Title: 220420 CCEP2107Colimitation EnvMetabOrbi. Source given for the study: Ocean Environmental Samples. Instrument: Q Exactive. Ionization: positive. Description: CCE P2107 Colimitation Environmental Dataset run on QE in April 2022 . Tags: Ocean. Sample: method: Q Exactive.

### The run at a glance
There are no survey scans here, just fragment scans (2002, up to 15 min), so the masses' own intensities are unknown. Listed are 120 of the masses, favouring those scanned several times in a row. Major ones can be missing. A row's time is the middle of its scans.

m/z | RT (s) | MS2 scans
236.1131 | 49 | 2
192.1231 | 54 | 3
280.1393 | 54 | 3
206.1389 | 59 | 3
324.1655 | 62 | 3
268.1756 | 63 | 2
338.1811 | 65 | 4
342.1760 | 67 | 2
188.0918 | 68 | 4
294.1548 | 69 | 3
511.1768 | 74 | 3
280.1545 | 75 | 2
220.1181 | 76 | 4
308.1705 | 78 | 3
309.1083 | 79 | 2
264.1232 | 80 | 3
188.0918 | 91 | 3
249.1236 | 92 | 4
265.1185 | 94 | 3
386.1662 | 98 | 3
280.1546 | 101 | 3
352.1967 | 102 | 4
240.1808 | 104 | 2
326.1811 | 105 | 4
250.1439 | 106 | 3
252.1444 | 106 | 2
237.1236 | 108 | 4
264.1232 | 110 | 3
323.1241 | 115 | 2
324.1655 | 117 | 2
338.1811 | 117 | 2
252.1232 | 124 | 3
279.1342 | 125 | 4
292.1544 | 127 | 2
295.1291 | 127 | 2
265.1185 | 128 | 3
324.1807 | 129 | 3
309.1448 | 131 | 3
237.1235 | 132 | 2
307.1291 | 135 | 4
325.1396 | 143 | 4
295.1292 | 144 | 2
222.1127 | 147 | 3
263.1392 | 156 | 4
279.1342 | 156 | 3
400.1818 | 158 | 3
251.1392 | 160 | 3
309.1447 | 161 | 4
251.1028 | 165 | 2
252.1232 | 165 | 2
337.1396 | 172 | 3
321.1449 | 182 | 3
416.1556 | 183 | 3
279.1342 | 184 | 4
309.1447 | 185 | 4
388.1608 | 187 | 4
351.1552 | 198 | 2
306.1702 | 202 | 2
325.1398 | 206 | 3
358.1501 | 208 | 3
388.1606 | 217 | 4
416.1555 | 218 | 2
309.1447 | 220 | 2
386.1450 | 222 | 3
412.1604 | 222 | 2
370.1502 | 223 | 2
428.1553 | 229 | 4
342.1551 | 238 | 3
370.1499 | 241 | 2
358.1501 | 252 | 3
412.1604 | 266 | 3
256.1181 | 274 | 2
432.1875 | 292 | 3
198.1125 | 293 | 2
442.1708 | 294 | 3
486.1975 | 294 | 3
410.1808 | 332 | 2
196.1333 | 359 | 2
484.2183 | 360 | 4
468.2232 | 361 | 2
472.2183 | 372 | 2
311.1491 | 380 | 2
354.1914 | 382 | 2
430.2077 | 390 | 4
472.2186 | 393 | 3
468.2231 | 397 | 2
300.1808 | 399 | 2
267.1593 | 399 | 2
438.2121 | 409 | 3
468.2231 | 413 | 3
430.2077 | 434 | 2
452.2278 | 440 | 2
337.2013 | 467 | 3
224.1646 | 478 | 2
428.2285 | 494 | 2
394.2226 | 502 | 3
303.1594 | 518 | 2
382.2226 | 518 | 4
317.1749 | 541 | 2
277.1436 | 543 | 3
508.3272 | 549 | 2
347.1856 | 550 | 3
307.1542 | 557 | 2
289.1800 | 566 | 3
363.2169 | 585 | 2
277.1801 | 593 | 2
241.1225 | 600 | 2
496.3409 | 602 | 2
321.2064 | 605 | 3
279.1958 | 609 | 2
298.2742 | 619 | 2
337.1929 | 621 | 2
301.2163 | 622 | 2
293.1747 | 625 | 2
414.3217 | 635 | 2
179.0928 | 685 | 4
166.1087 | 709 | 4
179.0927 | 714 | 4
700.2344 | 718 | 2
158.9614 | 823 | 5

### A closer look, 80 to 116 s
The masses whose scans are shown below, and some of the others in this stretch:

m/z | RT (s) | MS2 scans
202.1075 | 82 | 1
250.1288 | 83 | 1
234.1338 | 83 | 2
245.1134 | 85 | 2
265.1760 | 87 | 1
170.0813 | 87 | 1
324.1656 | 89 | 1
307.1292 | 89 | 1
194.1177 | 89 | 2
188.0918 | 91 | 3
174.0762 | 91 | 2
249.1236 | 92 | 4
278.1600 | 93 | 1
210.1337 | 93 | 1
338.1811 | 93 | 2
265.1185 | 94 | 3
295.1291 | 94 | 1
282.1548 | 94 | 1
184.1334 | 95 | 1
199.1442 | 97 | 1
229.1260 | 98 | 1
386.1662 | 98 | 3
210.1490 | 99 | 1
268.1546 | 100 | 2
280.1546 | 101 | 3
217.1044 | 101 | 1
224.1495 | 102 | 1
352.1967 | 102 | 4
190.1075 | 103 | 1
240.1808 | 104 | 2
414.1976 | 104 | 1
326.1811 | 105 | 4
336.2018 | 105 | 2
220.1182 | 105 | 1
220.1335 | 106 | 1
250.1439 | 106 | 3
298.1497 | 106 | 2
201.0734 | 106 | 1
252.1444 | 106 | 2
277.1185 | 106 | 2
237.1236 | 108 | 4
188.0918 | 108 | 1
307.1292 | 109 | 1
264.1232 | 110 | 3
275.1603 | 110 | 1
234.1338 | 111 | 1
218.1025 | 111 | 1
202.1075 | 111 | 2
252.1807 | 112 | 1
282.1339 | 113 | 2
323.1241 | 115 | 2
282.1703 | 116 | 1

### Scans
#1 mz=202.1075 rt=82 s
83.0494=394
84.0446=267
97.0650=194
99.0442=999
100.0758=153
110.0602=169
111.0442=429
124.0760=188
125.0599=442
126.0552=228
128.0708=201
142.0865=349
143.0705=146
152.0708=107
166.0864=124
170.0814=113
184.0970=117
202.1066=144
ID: The ion is C9H16NO4+. May be an in-source fragment. Estimated probability 1.00.
Fragment ions:
  m/z 202.1066 precursor
  m/z 184.0970 C9H14NO3+ loss of H2O
  m/z 170.0814 C8H12NO3+ loss of CH4O
  m/z 166.0864 C9H12NO2+ loss of 2 H2O
  m/z 152.0708 C8H10NO2+
  m/z 143.0705 C7H11O3+ loss of C2H5NO
  m/z 142.0865 C7H12NO2+ loss of C2H4O2
  m/z 128.0708 C6H10NO2+ loss of C3H6O2
  m/z 126.0552 C6H8NO2+ loss of C3H8O2
  m/z 125.0599 C7H9O2+ loss of C2H7NO2
  m/z 124.0760 C7H10NO+ loss of C2H6O3
  m/z 111.0442 C6H7O2+ loss of C3H9NO2
  m/z 110.0602 C6H8NO+ loss of C3H8O3
  m/z 100.0758 C5H10NO+
  m/z 99.0442 C5H7O2+
  m/z 97.0650 C6H9O+
  m/z 84.0446 C4H6NO+
  m/z 83.0494 C5H7O+

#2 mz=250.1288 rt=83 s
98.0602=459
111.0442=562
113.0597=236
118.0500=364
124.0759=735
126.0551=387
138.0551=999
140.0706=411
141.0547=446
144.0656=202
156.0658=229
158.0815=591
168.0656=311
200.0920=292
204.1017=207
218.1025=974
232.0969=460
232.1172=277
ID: Likely formula C10H19NO6 ([M+H]+, ion C10H20NO6+). Estimated probability 0.84. Class: Organooxygen compounds.
Fragment ions:
  m/z 232.1172 C10H18NO5+ loss of H2O
  m/z 218.1025 C9H16NO5+ loss of CH4O
  m/z 200.0920 C9H14NO4+
  m/z 168.0656 C8H10NO3+
  m/z 158.0815 C7H12NO3+ loss of C3H8O3
  m/z 156.0658 C7H10NO3+
  m/z 144.0656 C6H10NO3+
  m/z 141.0547 C7H9O3+
  m/z 140.0706 C7H10NO2+
  m/z 138.0551 C7H8NO2+
  m/z 126.0551 C6H8NO2+
  m/z 124.0759 C7H10NO+
  m/z 118.0500 C4H8NO3+
  m/z 113.0597 C6H9O2+
  m/z 111.0442 C6H7O2+
  m/z 98.0602 C5H8NO+

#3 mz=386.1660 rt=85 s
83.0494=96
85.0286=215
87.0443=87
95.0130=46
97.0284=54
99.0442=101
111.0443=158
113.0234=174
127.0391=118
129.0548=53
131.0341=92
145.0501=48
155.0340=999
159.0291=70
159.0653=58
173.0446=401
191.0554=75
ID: Likely formula C14H24O11 ([M+NH4]+, ion C14H28NO11+). Estimated probability 1.00. Class: Organooxygen compounds.
Fragment ions:
  m/z 191.0554 C7H11O6+
  m/z 173.0446 C7H9O5+
  m/z 159.0653 C7H11O4+
  m/z 159.0291 C6H7O5+
  m/z 155.0340 C7H7O4+
  m/z 145.0501 C6H9O4+
  m/z 131.0341 C5H7O4+
  m/z 129.0548 C6H9O3+
  m/z 127.0391 C6H7O3+
  m/z 113.0234 C5H5O3+
  m/z 111.0443 C6H7O2+
  m/z 99.0442 C5H7O2+
  m/z 97.0284 C5H5O2+
  m/z 95.0130 C5H3O2+
  m/z 87.0443 C4H7O2+
  m/z 85.0286 C4H5O2+
  m/z 83.0494 C5H7O+

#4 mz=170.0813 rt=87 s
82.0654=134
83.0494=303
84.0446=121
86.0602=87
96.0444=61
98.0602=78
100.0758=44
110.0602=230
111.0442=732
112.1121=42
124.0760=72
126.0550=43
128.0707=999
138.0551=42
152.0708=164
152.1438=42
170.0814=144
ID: The ion is C8H12NO3+. May be an in-source fragment. Estimated probability 1.00.
Fragment ions:
  m/z 170.0814 precursor
  m/z 152.0708 C8H10NO2+ loss of H2O
  m/z 138.0551 C7H8NO2+ loss of CH4O
  m/z 128.0707 C6H10NO2+ loss of C2H2O
  m/z 126.0550 C6H8NO2+ loss of C2H4O
  m/z 124.0760 C7H10NO+ loss of CH2O2
  m/z 111.0442 C6H7O2+ loss of C2H5NO
  m/z 110.0602 C6H8NO+ loss of C2H4O2
  m/z 100.0758 C5H10NO+ loss of C3H2O2
  m/z 98.0602 C5H8NO+ loss of C3H4O2
  m/z 96.0444 C5H6NO+ loss of C3H6O2
  m/z 86.0602 C4H8NO+ loss of C4H4O2
  m/z 84.0446 C4H6NO+ loss of C4H6O2
  m/z 83.0494 C5H7O+ loss of C3H5NO2
  m/z 82.0654 C5H8N+ loss of C3H4O3

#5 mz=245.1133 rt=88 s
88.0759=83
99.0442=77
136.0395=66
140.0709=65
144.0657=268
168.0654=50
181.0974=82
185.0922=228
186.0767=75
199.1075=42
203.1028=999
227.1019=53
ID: The ion is C10H17N2O5+. Estimated probability 1.00. Class: Carboxylic acids and derivatives.
Fragment ions:
  m/z 203.1028 C8H15N2O4+ loss of C2H2O
  m/z 199.1075 C9H15N2O3+ loss of CH2O2
  m/z 186.0767 C8H12NO4+ loss of C2H5NO
  m/z 185.0922 C8H13N2O3+ loss of C2H4O2
  m/z 181.0974 C9H13N2O2+ loss of CH2O2 + H2O
  m/z 168.0654 C8H10NO3+ loss of C2H7NO2
  m/z 144.0657 C6H10NO3+
  m/z 140.0709 C7H10NO2+
  m/z 136.0395 C7H6NO2+
  m/z 99.0442 C5H7O2+
  m/z 88.0759 C4H10NO+

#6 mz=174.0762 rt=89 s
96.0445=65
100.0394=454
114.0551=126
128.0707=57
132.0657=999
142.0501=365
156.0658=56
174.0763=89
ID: Likely formula C7H11NO4 ([M+H]+, ion C7H12NO4+). Estimated probability 0.90.
Fragment ions:
  m/z 174.0763 precursor
  m/z 156.0658 C7H10NO3+ loss of H2O
  m/z 142.0501 C6H8NO3+ loss of CH4O
  m/z 132.0657 C5H10NO3+ loss of C2H2O
  m/z 128.0707 C6H10NO2+ loss of CH2O2
  m/z 114.0551 C5H8NO2+ loss of C2H4O2
  m/z 100.0394 C4H6NO2+ loss of C3H6O2
  m/z 96.0445 C5H6NO+ loss of C2H6O3

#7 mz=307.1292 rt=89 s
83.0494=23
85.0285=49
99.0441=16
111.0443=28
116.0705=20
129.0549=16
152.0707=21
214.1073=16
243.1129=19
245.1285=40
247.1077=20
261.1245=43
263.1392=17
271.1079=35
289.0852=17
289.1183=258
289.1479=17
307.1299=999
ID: The ion is C15H19N2O5+. Estimated probability 0.97.
Fragment ions:
  m/z 307.1299 precursor
  m/z 289.1183 C15H17N2O4+ loss of H2O
  m/z 271.1079 C15H15N2O3+ loss of 2 H2O
  m/z 263.1392 C14H19N2O3+ loss of CO2
  m/z 261.1245 C14H17N2O3+ loss of CH2O2
  m/z 247.1077 C13H15N2O3+ loss of C2H4O2
  m/z 245.1285 C14H17N2O2+ loss of CH2O3
  m/z 243.1129 C14H15N2O2+ loss of CH2O2 + H2O
  m/z 214.1073 C10H16NO4+ loss of C5H3NO
  m/z 152.0707 C8H10NO2+
  m/z 129.0549 C6H9O3+
  m/z 116.0705 C5H10NO2+
  m/z 111.0443 C6H7O2+
  m/z 99.0441 C5H7O2+
  m/z 85.0285 C4H5O2+
  m/z 83.0494 C5H7O+

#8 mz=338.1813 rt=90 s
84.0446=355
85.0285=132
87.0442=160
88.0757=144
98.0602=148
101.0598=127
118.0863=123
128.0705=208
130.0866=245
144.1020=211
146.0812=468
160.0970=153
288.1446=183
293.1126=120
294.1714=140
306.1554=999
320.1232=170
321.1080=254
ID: Likely formula C14H27NO8 ([M+H]+, ion C14H28NO8+). Estimated probability 0.82.
Fragment ions:
  m/z 306.1554 C13H24NO7+ loss of CH4O
  m/z 288.1446 C13H22NO6+
  m/z 160.0970 C7H14NO3+
  m/z 146.0812 C6H12NO3+
  m/z 144.1020 C7H14NO2+
  m/z 130.0866 C6H12NO2+
  m/z 128.0705 C6H10NO2+
  m/z 118.0863 C5H12NO2+
  m/z 101.0598 C5H9O2+
  m/z 98.0602 C5H8NO+
  m/z 88.0757 C4H10NO+
  m/z 87.0442 C4H7O2+
  m/z 85.0285 C4H5O2+
  m/z 84.0446 C4H6NO+

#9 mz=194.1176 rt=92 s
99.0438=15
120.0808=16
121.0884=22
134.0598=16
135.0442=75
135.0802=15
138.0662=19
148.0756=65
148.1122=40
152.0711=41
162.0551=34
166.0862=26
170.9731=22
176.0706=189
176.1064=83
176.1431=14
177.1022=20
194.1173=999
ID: Likely formula C11H15NO2 ([M+H]+, ion C11H16NO2+). Estimated probability 0.80.
Fragment ions:
  m/z 194.1173 precursor
  m/z 176.1064 C11H14NO+ loss of H2O
  m/z 166.0862 C9H12NO2+ loss of C2H4
  m/z 152.0711 C8H10NO2+ loss of C3H6
  m/z 148.1122 C10H14N+ loss of CH2O2
  m/z 148.0756 C9H10NO+ loss of C2H6O
  m/z 135.0802 C9H11O+ loss of C2H5NO
  m/z 135.0442 C8H7O2+ loss of C3H9N
  m/z 134.0598 C8H8NO+ loss of C3H8O
  m/z 121.0884 C8H11N+•
  m/z 120.0808 C8H10N+ loss of C3H6O2
  m/z 99.0438 C5H7O2+ loss of C6H9N

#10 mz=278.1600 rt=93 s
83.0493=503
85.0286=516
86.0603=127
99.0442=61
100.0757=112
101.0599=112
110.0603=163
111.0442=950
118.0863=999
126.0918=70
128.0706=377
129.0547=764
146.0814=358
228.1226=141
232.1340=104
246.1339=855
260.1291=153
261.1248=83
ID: Likely formula C12H23NO6 ([M+H]+, ion C12H24NO6+). Estimated probability 0.94.
Fragment ions:
  m/z 246.1339 C11H20NO5+ loss of CH4O
  m/z 228.1226 C11H18NO4+
  m/z 146.0814 C6H12NO3+
  m/z 129.0547 C6H9O3+
  m/z 128.0706 C6H10NO2+
  m/z 126.0918 C7H12NO+
  m/z 118.0863 C5H12NO2+
  m/z 111.0442 C6H7O2+
  m/z 110.0603 C6H8NO+
  m/z 101.0599 C5H9O2+
  m/z 100.0757 C5H10NO+
  m/z 99.0442 C5H7O2+
  m/z 86.0603 C4H8NO+
  m/z 85.0286 C4H5O2+
  m/z 83.0493 C5H7O+

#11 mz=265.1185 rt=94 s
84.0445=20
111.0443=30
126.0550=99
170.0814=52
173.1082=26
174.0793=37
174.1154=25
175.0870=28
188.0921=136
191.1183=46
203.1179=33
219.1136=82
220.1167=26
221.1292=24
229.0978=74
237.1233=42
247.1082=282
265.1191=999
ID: The ion is C13H17N2O4+. Estimated probability 0.99.
Fragment ions:
  m/z 265.1191 precursor
  m/z 247.1082 C13H15N2O3+ loss of H2O
  m/z 237.1233 C12H17N2O3+ loss of CO
  m/z 229.0978 C13H13N2O2+ loss of 2 H2O
  m/z 221.1292 C12H17N2O2+ loss of CO2
  m/z 219.1136 C12H15N2O2+ loss of CH2O2
  m/z 203.1179 C12H15N2O+ loss of CH2O3
  m/z 191.1183 C11H15N2O+ loss of C2H2O3
  m/z 188.0921 C8H14NO4+ loss of C5H3N
  m/z 175.0870 C10H11N2O+ loss of C3H6O3
  m/z 174.0793 C10H10N2O+•
  m/z 173.1082 C11H13N2+ loss of C2H4O4
  m/z 170.0814 C8H12NO3+ loss of C5H5NO
  m/z 126.0550 C6H8NO2+
  m/z 111.0443 C6H7O2+
  m/z 84.0445 C4H6NO+

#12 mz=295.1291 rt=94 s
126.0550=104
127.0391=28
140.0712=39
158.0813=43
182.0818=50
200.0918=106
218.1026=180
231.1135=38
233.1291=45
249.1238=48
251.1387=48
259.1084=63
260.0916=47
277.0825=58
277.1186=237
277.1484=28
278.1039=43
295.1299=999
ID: The ion is C14H19N2O5+. Estimated probability 1.00.
Fragment ions:
  m/z 295.1299 precursor
  m/z 277.1186 C14H17N2O4+ loss of H2O
  m/z 260.0916 C14H14NO4+ loss of H2O + NH3
  m/z 259.1084 C14H15N2O3+ loss of 2 H2O
  m/z 251.1387 C13H19N2O3+ loss of CO2
  m/z 249.1238 C13H17N2O3+ loss of CH2O2
  m/z 233.1291 C13H17N2O2+ loss of CH2O3
  m/z 231.1135 C13H15N2O2+ loss of CH2O2 + H2O
  m/z 218.1026 C9H16NO5+ loss of C5H3N
  m/z 200.0918 C9H14NO4+ loss of C5H5NO
  m/z 182.0818 C9H12NO3+
  m/z 158.0813 C7H12NO3+
  m/z 140.0712 C7H10NO2+
  m/z 127.0391 C6H7O3+
  m/z 126.0550 C6H8NO2+

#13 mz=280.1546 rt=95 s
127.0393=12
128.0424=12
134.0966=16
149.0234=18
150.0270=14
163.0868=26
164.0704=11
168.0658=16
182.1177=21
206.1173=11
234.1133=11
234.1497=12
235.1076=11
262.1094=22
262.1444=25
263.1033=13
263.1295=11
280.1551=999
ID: The ion is C15H22NO4+. Estimated probability 0.90.
Fragment ions:
  m/z 280.1551 precursor
  m/z 262.1444 C15H20NO3+ loss of H2O
  m/z 234.1497 C14H20NO2+ loss of CH2O2
  m/z 234.1133 C13H16NO3+ loss of C2H6O
  m/z 206.1173 C12H16NO2+ loss of C3H6O2
  m/z 182.1177 C10H16NO2+ loss of C5H6O2
  m/z 168.0658 C8H10NO3+
  m/z 164.0704 C9H10NO2+
  m/z 149.0234 C8H5O3+
  m/z 134.0966 C9H12N+
  m/z 127.0393 C6H7O3+

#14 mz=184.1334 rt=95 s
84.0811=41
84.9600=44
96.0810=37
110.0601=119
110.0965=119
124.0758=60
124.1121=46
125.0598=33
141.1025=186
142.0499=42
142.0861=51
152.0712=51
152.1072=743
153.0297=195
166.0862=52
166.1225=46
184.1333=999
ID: Likely formula C10H17NO2 ([M+H]+, ion C10H18NO2+). Estimated probability 0.84.
Fragment ions:
  m/z 184.1333 precursor
  m/z 166.1225 C10H16NO+ loss of H2O
  m/z 152.1072 C9H14NO+ loss of CH4O
  m/z 142.0861 C7H12NO2+ loss of C3H6
  m/z 125.0598 C7H9O2+ loss of C3H9N
  m/z 124.1121 C8H14N+ loss of C2H4O2
  m/z 124.0758 C7H10NO+ loss of C3H8O
  m/z 110.0965 C7H12N+ loss of C3H6O2
  m/z 110.0601 C6H8NO+ loss of C4H10O
  m/z 96.0810 C6H10N+ loss of C4H8O2
  m/z 84.0811 C5H10N+

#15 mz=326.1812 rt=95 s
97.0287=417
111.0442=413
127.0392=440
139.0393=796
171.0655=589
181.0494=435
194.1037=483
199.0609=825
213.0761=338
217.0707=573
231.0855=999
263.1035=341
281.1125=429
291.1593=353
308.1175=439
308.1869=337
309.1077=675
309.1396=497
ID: Best ion formula, uncertain: C13H28NO8+. The call may need more than this one scan.

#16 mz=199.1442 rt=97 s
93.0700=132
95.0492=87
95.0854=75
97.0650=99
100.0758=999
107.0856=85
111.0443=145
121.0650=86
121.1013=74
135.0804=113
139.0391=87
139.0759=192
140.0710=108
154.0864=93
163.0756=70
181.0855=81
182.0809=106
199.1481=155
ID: Best ion formula, uncertain: C10H19N2O2+. Estimated probability 0.78.
Fragment ions:
  m/z 154.0864 C8H12NO2+ loss of C2H7N
  m/z 140.0710 C7H10NO2+ loss of C3H9N
  m/z 139.0759 C8H11O2+ loss of C2H8N2
  m/z 135.0804 C9H11O+
  m/z 121.1013 C9H13+ loss of CH6N2O2
  m/z 121.0650 C8H9O+
  m/z 111.0443 C6H7O2+ loss of C4H12N2
  m/z 107.0856 C8H11+ loss of C2H8N2O2
  m/z 100.0758 C5H10NO+ loss of C5H9NO
  m/z 97.0650 C6H9O+
  m/z 95.0854 C7H11+
  m/z 95.0492 C6H7O+
  m/z 93.0700 C7H9+

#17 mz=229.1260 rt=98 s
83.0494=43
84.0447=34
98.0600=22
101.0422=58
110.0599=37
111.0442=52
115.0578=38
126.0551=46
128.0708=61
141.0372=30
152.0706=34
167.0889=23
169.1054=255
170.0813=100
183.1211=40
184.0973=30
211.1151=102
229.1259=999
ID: The ion is C12H21O2S+. Estimated probability 0.99.
Fragment ions:
  m/z 229.1259 precursor
  m/z 211.1151 C12H19OS+ loss of H2O
  m/z 183.1211 C11H19S+ loss of CH2O2
  m/z 169.1054 C10H17S+ loss of C2H4O2
  m/z 167.0889 C10H15S+ loss of C2H6O2
  m/z 141.0372 C7H9OS+ loss of C5H12O
  m/z 115.0578 C6H11S+
  m/z 111.0442 C6H7O2+
  m/z 101.0422 C5H9S+
  m/z 83.0494 C5H7O+

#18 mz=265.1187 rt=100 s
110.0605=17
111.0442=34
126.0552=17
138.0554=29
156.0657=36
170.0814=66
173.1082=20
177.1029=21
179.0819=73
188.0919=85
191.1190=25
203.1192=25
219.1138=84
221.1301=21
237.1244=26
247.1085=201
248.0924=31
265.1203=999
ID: Precursor loses NH3 to 248.0924, H2O to 247.1085, CO to 237.1244, CH2O2 to 219.1138. Small ions: 170.0814 C8H12NO3+, 156.0657 C7H10NO3+, 138.0554 C7H8NO2+, 126.0552 C6H8NO2+, 111.0442 C6H7O2+, 110.0605 C6H8NO+.

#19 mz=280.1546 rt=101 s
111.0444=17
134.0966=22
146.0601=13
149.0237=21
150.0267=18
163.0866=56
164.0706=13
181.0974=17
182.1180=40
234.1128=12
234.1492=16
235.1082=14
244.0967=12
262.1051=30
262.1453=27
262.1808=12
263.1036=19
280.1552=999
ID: Best ion formula, uncertain: C15H22NO4+. Estimated probability 0.85.
Fragment ions:
  m/z 280.1552 precursor
  m/z 234.1492 C14H20NO2+ loss of CH2O2
  m/z 234.1128 C13H16NO3+ loss of C2H6O
  m/z 182.1180 C10H16NO2+ loss of C5H6O2
  m/z 164.0706 C9H10NO2+
  m/z 149.0237 C8H5O3+
  m/z 146.0601 C9H8NO+
  m/z 134.0966 C9H12N+
  m/z 111.0444 C6H7O2+

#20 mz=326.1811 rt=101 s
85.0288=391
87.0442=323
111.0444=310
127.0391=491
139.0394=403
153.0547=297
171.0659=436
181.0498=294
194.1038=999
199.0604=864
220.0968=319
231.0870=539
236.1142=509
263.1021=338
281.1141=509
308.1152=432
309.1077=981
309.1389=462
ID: Best ion formula, uncertain: C13H28NO8+. The call may need more than this one scan.

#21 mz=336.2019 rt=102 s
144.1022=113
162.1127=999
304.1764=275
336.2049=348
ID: Likely formula C15H29NO7 ([M+H]+, ion C15H30NO7+). Estimated probability 0.71.
Fragment ions:
  m/z 336.2049 precursor
  m/z 304.1764 C14H26NO6+ loss of CH4O
  m/z 162.1127 C7H16NO3+
  m/z 144.1022 C7H14NO2+

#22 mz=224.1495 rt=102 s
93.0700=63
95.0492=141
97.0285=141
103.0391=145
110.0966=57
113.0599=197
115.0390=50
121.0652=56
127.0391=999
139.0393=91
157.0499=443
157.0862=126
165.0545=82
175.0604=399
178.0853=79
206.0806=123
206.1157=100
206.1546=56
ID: Unassigned.

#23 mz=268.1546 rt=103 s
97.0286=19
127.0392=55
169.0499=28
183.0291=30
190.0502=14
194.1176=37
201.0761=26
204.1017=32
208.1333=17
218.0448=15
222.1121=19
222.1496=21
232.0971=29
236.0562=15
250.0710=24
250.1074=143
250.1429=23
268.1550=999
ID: The ion is C14H22NO4+.

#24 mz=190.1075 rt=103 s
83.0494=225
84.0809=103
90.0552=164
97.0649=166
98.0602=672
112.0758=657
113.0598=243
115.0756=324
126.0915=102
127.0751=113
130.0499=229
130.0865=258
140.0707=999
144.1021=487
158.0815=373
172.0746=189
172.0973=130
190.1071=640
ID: The ion is C8H16NO4+. Estimated probability 1.00.
Fragment ions:
  m/z 190.1071 precursor
  m/z 172.0973 C8H14NO3+ loss of H2O
  m/z 158.0815 C7H12NO3+ loss of CH4O
  m/z 144.1021 C7H14NO2+ loss of CH2O2
  m/z 140.0707 C7H10NO2+
  m/z 130.0865 C6H12NO2+ loss of C2H4O2
  m/z 130.0499 C5H8NO3+ loss of C3H8O
  m/z 127.0751 C7H11O2+ loss of CH5NO2
  m/z 126.0915 C7H12NO+ loss of CH2O2 + H2O
  m/z 115.0756 C6H11O2+ loss of C2H5NO2
  m/z 113.0598 C6H9O2+ loss of C2H7NO2
  m/z 112.0758 C6H10NO+ loss of C2H6O3
  m/z 98.0602 C5H8NO+ loss of C3H8O3
  m/z 97.0649 C6H9O+ loss of C2H7NO3
  m/z 90.0552 C3H8NO2+
  m/z 84.0809 C5H10N+
  m/z 83.0494 C5H7O+

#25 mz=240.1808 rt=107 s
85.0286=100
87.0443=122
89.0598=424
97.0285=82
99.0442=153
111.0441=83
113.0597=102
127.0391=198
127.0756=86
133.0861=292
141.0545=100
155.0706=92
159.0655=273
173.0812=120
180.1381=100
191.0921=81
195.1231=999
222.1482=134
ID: Likely formula C10H22O5 ([M+NH4]+, ion C10H26NO5+). A better scan would help confirm this. Estimated probability 0.85.
Fragment ions:
  m/z 195.1231 C8H19O5+ loss of C2H7N
  m/z 127.0756 C7H11O2+
  m/z 113.0597 C6H9O2+
  m/z 111.0441 C6H7O2+
  m/z 99.0442 C5H7O2+
  m/z 97.0285 C5H5O2+
  m/z 89.0598 C4H9O2+
  m/z 87.0443 C4H7O2+
  m/z 85.0286 C4H5O2+

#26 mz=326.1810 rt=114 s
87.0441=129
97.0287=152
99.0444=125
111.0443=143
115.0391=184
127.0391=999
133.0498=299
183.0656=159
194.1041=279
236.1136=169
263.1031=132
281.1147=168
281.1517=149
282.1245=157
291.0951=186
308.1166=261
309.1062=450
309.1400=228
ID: Small ions: 133.0498 C5H9O4+, 115.0391 C5H7O3+, 111.0443 C6H7O2+, 99.0444 C5H7O2+, 97.0287 C5H5O2+, 87.0441 C4H7O2+.

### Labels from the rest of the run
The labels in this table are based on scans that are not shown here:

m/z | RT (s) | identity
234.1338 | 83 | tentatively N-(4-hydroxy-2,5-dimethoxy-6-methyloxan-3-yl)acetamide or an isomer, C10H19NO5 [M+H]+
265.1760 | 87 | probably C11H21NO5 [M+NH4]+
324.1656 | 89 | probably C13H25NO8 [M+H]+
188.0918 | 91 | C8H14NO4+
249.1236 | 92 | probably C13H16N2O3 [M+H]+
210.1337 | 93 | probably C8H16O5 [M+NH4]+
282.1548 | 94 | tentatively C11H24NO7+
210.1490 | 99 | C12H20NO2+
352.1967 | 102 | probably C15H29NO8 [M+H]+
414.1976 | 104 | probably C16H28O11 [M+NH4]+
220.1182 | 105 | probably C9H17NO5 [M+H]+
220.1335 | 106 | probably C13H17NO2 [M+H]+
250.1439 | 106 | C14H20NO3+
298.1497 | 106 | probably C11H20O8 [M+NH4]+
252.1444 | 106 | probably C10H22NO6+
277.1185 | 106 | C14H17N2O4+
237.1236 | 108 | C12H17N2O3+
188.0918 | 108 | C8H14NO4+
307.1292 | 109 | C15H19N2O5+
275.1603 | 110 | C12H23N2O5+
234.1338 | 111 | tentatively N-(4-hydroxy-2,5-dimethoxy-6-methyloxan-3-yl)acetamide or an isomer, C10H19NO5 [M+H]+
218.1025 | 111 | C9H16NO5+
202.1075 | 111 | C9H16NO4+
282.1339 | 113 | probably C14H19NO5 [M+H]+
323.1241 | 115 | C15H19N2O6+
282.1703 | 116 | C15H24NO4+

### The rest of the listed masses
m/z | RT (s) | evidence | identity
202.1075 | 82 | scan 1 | C9H16NO4+
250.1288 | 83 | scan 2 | probably C10H19NO6 [M+H]+
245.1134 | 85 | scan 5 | C10H17N2O5+
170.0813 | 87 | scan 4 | C8H12NO3+
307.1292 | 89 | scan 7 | C15H19N2O5+
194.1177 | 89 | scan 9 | probably C11H15NO2 [M+H]+
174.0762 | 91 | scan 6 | probably C7H11NO4 [M+H]+
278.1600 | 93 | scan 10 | probably C12H23NO6 [M+H]+
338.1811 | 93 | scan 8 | probably C14H27NO8 [M+H]+
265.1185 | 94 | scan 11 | C13H17N2O4+
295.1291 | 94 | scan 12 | C14H19N2O5+
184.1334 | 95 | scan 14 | probably C10H17NO2 [M+H]+
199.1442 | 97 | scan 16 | tentatively C10H19N2O2+
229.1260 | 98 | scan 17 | C12H21O2S+
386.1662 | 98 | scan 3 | probably C14H24O11 [M+NH4]+
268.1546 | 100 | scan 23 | probably C14H22NO4+
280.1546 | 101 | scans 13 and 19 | C15H22NO4+
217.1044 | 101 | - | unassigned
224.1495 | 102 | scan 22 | unassigned
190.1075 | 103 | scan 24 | C8H16NO4+
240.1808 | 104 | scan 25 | probably C10H22O5 [M+NH4]+
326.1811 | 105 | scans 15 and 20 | tentatively C13H28NO8+
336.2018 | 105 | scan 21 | probably C15H29NO7 [M+H]+
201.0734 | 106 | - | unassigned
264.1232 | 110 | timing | probably [M+H-H2O]+ of the molecule that gives 282.1339 (C14H19NO5)
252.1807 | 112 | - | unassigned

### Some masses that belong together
- At 113 s, 2 masses probably come from one molecule, C14H19NO5: 282.1339 [M+H]+ and 264.1232 [M+H-H2O]+.